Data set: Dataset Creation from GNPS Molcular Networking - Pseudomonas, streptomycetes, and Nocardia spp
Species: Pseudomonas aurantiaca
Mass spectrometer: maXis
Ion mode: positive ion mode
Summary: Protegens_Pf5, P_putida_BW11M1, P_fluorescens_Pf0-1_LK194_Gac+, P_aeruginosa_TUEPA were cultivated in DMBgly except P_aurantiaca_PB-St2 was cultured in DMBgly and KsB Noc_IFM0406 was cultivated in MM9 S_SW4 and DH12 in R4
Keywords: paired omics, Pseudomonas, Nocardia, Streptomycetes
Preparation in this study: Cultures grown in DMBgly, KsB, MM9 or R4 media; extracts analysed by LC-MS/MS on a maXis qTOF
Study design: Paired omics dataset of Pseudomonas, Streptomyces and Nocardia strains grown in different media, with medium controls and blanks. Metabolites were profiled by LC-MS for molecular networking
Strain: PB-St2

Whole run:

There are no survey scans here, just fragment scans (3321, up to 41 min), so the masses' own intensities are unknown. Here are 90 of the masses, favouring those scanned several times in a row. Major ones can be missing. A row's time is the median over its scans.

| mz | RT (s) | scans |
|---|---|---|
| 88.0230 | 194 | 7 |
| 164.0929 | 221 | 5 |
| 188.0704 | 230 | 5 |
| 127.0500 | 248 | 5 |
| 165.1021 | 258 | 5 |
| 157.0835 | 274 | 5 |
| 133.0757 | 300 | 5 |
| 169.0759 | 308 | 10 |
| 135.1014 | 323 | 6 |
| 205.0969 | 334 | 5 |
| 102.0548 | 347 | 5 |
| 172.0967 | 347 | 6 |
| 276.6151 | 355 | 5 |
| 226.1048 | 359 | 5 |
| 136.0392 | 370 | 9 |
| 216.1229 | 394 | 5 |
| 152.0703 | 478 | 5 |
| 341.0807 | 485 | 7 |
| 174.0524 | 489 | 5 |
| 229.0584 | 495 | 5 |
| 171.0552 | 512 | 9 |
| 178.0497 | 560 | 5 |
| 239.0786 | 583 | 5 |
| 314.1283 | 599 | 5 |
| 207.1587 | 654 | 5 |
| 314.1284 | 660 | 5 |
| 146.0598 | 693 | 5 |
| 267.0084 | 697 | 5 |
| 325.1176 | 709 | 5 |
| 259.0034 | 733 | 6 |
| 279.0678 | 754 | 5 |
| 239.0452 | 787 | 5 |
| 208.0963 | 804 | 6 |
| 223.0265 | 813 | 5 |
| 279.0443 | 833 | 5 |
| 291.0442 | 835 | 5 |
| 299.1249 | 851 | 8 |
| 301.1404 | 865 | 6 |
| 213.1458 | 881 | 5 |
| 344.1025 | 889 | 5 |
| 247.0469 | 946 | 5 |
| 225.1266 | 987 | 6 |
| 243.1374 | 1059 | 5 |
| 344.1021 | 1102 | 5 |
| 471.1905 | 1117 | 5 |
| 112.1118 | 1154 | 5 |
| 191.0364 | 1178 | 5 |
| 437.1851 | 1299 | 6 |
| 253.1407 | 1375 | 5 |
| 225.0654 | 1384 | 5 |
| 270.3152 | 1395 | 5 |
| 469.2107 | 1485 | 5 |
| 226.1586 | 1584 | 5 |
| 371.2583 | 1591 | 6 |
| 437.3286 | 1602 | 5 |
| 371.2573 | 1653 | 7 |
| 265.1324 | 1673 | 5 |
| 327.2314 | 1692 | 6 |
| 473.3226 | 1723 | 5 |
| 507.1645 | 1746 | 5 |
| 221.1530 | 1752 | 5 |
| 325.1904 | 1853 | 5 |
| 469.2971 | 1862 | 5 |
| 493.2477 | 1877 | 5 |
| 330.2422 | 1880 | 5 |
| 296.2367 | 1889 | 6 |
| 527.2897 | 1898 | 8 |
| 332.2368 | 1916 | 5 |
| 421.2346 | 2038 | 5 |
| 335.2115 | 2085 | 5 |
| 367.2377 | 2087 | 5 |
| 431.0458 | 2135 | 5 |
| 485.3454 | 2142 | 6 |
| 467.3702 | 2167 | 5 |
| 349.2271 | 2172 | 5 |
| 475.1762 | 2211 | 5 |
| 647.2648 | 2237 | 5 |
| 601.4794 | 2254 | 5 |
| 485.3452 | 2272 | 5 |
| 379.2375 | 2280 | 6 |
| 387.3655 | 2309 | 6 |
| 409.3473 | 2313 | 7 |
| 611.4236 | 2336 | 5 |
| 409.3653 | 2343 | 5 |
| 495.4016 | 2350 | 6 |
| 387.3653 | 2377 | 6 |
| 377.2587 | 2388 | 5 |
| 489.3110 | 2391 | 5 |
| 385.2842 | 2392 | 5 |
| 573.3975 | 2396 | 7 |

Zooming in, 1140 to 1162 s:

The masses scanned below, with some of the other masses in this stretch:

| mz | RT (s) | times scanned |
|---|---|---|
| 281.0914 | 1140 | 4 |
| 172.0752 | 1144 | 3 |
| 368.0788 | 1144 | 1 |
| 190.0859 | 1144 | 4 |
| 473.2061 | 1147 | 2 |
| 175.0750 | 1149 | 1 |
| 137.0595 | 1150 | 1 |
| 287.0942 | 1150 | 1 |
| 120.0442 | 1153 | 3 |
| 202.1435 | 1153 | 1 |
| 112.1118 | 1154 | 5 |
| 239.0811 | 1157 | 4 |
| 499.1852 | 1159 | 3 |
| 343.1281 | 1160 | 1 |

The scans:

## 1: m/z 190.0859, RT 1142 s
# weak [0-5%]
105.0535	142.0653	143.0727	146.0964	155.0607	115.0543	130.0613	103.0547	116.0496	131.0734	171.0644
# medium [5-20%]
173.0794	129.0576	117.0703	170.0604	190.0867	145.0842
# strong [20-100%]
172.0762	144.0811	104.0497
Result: C11H12NO2+; most likely C11H11NO2 as [M+H]+. No structure assigned.
Peak formulas, by exact mass:
190.0867 C11H12NO2+ precursor
172.0762 C11H10NO+
144.0811 C10H10N+
129.0576 C9H7N+•
117.0703 C9H9+
104.0497 C7H6N+

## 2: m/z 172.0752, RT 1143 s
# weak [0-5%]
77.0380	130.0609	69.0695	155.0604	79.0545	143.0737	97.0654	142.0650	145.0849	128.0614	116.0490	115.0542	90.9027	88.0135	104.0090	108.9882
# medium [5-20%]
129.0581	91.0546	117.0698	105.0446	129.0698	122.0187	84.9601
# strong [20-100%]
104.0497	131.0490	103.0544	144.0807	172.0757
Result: Elutes with scan 1, and the two masses fit one molecule, C11H11NO2, as [M+H]+ there and [M+H-H2O]+ here. So this ion is probably C11H10NO+.
Peak formulas, by exact mass:
172.0757 C11H10NO+ precursor
144.0807 C10H10N+
131.0490 C9H7O+
129.0698 C10H9+
129.0581 C9H7N+•
117.0698 C9H9+
104.0497 C7H6N+
103.0544 C8H7+
91.0546 C7H7+
79.0545 C6H7+
77.0380 C6H5+

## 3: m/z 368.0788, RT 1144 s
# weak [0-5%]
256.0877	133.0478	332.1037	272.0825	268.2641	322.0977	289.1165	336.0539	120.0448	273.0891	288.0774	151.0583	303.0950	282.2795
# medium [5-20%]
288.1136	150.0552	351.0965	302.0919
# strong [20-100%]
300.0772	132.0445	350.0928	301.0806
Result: C19H15ClN3O3+; most likely C19H14ClN3O3 as [M+H]+. No structure assigned.
Peak formulas, by exact mass:
302.0919 C18H12N3O2+
288.1136 C18H14N3O+
150.0552 C8H8NO2+
132.0445 C8H6NO+
Chance of each structure for C19H14ClN3O3 [M+H]+:
COC(=O)c1c(N)c(C#N)cn1-c1ccccc1Oc1cccc(Cl)c1 14%
COC(=O)c1c(N)c(C#N)cn1-c1ccccc1Oc1ccc(Cl)cc1 7%
COC(=O)c1c(N)c(C#N)cn1-c1cc(Cl)ccc1Oc1ccccc1 6%
COC(=O)Nc1nc2cc(Oc3cccc4ccccc34)c(Cl)cc2[nH]1 5%
something else 68%

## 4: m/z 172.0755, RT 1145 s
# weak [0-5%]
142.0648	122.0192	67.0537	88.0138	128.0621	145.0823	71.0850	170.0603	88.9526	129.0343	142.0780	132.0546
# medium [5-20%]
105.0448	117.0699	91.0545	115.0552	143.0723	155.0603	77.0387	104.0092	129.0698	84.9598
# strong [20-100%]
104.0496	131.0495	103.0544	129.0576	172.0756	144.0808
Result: Comes out with scan 1, and the two masses fit one molecule, C11H11NO2, as [M+H]+ there and [M+H-H2O]+ here. The ion is then C11H10NO+.
Peak formulas, by exact mass:
172.0756 C11H10NO+ precursor
144.0808 C10H10N+
142.0648 C10H8N+
131.0495 C9H7O+
129.0698 C10H9+
129.0576 C9H7N+•
117.0699 C9H9+
115.0552 C9H7+
104.0496 C7H6N+
103.0544 C8H7+
91.0545 C7H7+
77.0387 C6H5+

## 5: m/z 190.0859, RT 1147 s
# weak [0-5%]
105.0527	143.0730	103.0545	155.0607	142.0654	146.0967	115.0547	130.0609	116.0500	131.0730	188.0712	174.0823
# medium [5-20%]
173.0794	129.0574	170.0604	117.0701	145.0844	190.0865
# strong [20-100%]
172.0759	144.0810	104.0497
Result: C11H12NO2+; most likely C11H11NO2 as [M+H]+. No structure assigned.
Peak formulas, by exact mass:
190.0865 C11H12NO2+ precursor
172.0759 C11H10NO+
144.0810 C10H10N+
129.0574 C9H7N+•
117.0701 C9H9+
104.0497 C7H6N+

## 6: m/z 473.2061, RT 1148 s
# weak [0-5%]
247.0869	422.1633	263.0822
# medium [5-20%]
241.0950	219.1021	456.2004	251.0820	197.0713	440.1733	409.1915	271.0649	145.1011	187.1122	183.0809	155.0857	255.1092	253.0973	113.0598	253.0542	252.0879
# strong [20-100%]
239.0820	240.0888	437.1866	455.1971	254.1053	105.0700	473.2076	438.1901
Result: C28H29N2O5+; most likely C28H28N2O5 as [M+H]+. No structure assigned.
Peak formulas, by exact mass:
473.2076 C28H29N2O5+ precursor
455.1971 C28H27N2O4+
437.1866 C28H25N2O3+
409.1915 C27H25N2O2+
263.0822 C16H11N2O2+
254.1053 C15H14N2O2+•
253.0973 C15H13N2O2+
251.0820 C15H11N2O2+
247.0869 C16H11N2O+
240.0888 C14H12N2O2+•
239.0820 C14H11N2O2+
219.1021 C13H15O3+
197.0713 C12H9N2O+
187.1122 C13H15O+
183.0809 C13H11O+
155.0857 C12H11+
145.1011 C11H13+
113.0598 C6H9O2+
105.0700 C8H9+

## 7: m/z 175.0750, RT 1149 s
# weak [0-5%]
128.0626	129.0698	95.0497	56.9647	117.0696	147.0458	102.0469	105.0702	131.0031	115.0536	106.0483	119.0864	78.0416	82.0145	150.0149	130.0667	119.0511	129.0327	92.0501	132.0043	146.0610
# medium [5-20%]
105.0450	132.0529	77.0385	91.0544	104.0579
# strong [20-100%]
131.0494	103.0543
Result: The ion is C11H11O2+.
Peak formulas, by exact mass:
131.0494 C9H7O+
103.0543 C8H7+
91.0544 C7H7+
77.0385 C6H5+

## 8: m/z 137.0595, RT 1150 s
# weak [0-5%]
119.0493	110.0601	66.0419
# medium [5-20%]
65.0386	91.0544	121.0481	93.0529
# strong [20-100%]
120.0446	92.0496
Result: Best ion formula, uncertain: C8H9O2+. Much of the strong signal is not assigned to this ion.

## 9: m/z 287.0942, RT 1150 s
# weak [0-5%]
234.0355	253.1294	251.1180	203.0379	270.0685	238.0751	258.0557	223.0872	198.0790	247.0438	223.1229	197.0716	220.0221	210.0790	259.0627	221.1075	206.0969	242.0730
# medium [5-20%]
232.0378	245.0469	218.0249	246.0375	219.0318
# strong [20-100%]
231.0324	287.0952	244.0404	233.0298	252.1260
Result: Best ion formula, uncertain: C16H16ClN2O+.
Peak formulas, by exact mass:
287.0952 C16H16ClN2O+ precursor
252.1260 C16H16N2O+•
251.1180 C16H15N2O+
245.0469 C13H10ClN2O+
244.0404 C13H9ClN2O+•
231.0324 C12H8ClN2O+
219.0318 C11H8ClN2O+
218.0249 C11H7ClN2O+•

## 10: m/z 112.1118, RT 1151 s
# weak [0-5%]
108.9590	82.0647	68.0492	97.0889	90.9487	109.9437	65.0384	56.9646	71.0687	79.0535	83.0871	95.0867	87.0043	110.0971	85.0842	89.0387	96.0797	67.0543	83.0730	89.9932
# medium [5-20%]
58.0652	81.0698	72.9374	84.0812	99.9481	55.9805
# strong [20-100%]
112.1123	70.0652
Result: C7H14N+; most likely C7H13N as [M+H]+. No structure assigned.
Peak formulas, by exact mass:
112.1123 C7H14N+ precursor
95.0867 C7H11+
84.0812 C5H10N+
82.0647 C5H8N+
81.0698 C6H9+
70.0652 C4H8N+
68.0492 C4H6N+
67.0543 C5H7+
58.0652 C3H8N+

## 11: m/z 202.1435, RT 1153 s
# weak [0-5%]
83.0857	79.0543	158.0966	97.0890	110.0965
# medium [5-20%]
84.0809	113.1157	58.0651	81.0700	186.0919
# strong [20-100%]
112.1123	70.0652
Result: C10H20NO3+; most likely C10H19NO3 as [M+H]+. No structure assigned. Likely class: Piperidines.
Peak formulas, by exact mass:
112.1123 C7H14N+
84.0809 C5H10N+
81.0700 C6H9+
70.0652 C4H8N+
58.0651 C3H8N+

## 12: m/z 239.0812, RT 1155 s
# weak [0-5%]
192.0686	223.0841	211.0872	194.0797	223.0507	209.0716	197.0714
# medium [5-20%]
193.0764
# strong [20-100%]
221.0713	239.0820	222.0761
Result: C14H11N2O2+; most likely C14H10N2O2 as [M+H]+. No structure assigned.
Peak formulas, by exact mass:
239.0820 C14H11N2O2+ precursor
221.0713 C14H9N2O+
193.0764 C13H9N2+
Chance of each structure for C14H10N2O2 [M+H]+:
6-methylphenazine-1-carboxylic acid, Cc1cccc2nc3c(C(=O)O)cccc3nc12 14%
CC(=O)c1cccc2nc3c(O)cccc3nc12 (in silico) 13%
1-(2-hydroxyphenazin-1-yl)ethanone, CC(=O)c1c(O)ccc2nc3ccccc3nc12 4%
something else 69%

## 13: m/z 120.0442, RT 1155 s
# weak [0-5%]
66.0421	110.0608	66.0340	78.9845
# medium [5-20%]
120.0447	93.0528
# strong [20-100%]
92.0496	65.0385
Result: The ion is C7H6NO+.
Peak formulas, by exact mass:
120.0447 C7H6NO+ precursor
92.0496 C6H6N+
65.0385 C5H5+

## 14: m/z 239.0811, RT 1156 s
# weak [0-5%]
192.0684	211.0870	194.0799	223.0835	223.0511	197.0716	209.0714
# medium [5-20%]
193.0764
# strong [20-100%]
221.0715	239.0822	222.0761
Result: C14H11N2O2+; most likely C14H10N2O2 as [M+H]+. No structure assigned.
Peak formulas, by exact mass:
239.0822 C14H11N2O2+ precursor
221.0715 C14H9N2O+
193.0764 C13H9N2+
Chance of each structure for C14H10N2O2 [M+H]+:
6-methylphenazine-1-carboxylic acid, Cc1cccc2nc3c(C(=O)O)cccc3nc12 14%
CC(=O)c1cccc2nc3c(O)cccc3nc12 (in silico) 13%
1-(2-hydroxyphenazin-1-yl)ethanone, CC(=O)c1c(O)ccc2nc3ccccc3nc12 4%
something else 69%

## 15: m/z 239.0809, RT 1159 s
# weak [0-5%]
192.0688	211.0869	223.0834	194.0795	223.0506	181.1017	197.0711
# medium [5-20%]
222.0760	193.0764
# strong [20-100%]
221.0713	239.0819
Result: C14H11N2O2+; most likely C14H10N2O2 as [M+H]+. No structure assigned.
Peak formulas, by exact mass:
239.0819 C14H11N2O2+ precursor
221.0713 C14H9N2O+
193.0764 C13H9N2+
Chance of each structure for C14H10N2O2 [M+H]+:
6-methylphenazine-1-carboxylic acid, Cc1cccc2nc3c(C(=O)O)cccc3nc12 14%
CC(=O)c1cccc2nc3c(O)cccc3nc12 (in silico) 13%
1-(2-hydroxyphenazin-1-yl)ethanone, CC(=O)c1c(O)ccc2nc3ccccc3nc12 4%
something else 69%

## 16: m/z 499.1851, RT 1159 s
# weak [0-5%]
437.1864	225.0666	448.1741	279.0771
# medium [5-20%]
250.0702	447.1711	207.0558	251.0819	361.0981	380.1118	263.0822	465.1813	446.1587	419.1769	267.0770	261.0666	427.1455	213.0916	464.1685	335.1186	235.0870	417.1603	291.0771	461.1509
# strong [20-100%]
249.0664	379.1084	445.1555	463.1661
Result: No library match. No confident formula. Losses from the precursor: 2 H2O to 463.1661, 3 H2O to 445.1555.

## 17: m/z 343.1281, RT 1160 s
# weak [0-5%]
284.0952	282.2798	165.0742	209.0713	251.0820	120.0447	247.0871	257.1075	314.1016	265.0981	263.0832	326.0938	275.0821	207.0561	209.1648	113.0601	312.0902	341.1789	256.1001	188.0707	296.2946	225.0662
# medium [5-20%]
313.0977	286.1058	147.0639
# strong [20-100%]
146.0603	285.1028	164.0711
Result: Best ion formula, uncertain: C18H19N2O5+.
Peak formulas, by exact mass:
164.0711 C9H10NO2+
146.0603 C9H8NO+

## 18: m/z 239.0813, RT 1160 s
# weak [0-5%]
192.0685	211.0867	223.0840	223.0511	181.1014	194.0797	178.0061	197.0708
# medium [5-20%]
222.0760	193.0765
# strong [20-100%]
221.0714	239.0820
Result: C14H11N2O2+; most likely C14H10N2O2 as [M+H]+. No structure assigned.
Peak formulas, by exact mass:
239.0820 C14H11N2O2+ precursor
221.0714 C14H9N2O+
193.0765 C13H9N2+
Chance of each structure for C14H10N2O2 [M+H]+:
6-methylphenazine-1-carboxylic acid, Cc1cccc2nc3c(C(=O)O)cccc3nc12 14%
CC(=O)c1cccc2nc3c(O)cccc3nc12 (in silico) 13%
1-(2-hydroxyphenazin-1-yl)ethanone, CC(=O)c1c(O)ccc2nc3ccccc3nc12 4%
something else 69%

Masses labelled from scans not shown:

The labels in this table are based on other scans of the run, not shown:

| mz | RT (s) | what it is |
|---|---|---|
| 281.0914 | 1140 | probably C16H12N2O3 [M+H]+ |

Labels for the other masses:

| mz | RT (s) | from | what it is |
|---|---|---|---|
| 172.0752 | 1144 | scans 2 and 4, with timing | probably [M+H-H2O]+ of the molecule that gives 190.0859 (C11H11NO2) |
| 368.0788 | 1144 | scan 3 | probably C19H14ClN3O3 [M+H]+ |
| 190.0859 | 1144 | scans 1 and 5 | probably C11H11NO2 [M+H]+ |
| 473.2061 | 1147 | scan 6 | probably C28H28N2O5 [M+H]+ |
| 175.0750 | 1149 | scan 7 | C11H11O2+ |
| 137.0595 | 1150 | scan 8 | tentatively C8H9O2+ (the spectrum may be mixed) |
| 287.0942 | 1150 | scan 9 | tentatively C16H16ClN2O+ |
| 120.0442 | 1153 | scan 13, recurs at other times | C7H6NO+ (perhaps background, or a peak's tail) |
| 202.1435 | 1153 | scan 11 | probably C10H19NO3 [M+H]+ |
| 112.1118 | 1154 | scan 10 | probably C7H13N [M+H]+ |
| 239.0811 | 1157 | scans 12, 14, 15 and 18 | probably C14H10N2O2 [M+H]+ |
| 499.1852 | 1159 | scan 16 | not assigned |
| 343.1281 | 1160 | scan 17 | tentatively C18H19N2O5+ |

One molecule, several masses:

- At 1144 s, 2 masses probably come from one molecule, C11H11NO2: 190.0859 [M+H]+ and 172.0752 [M+H-H2O]+.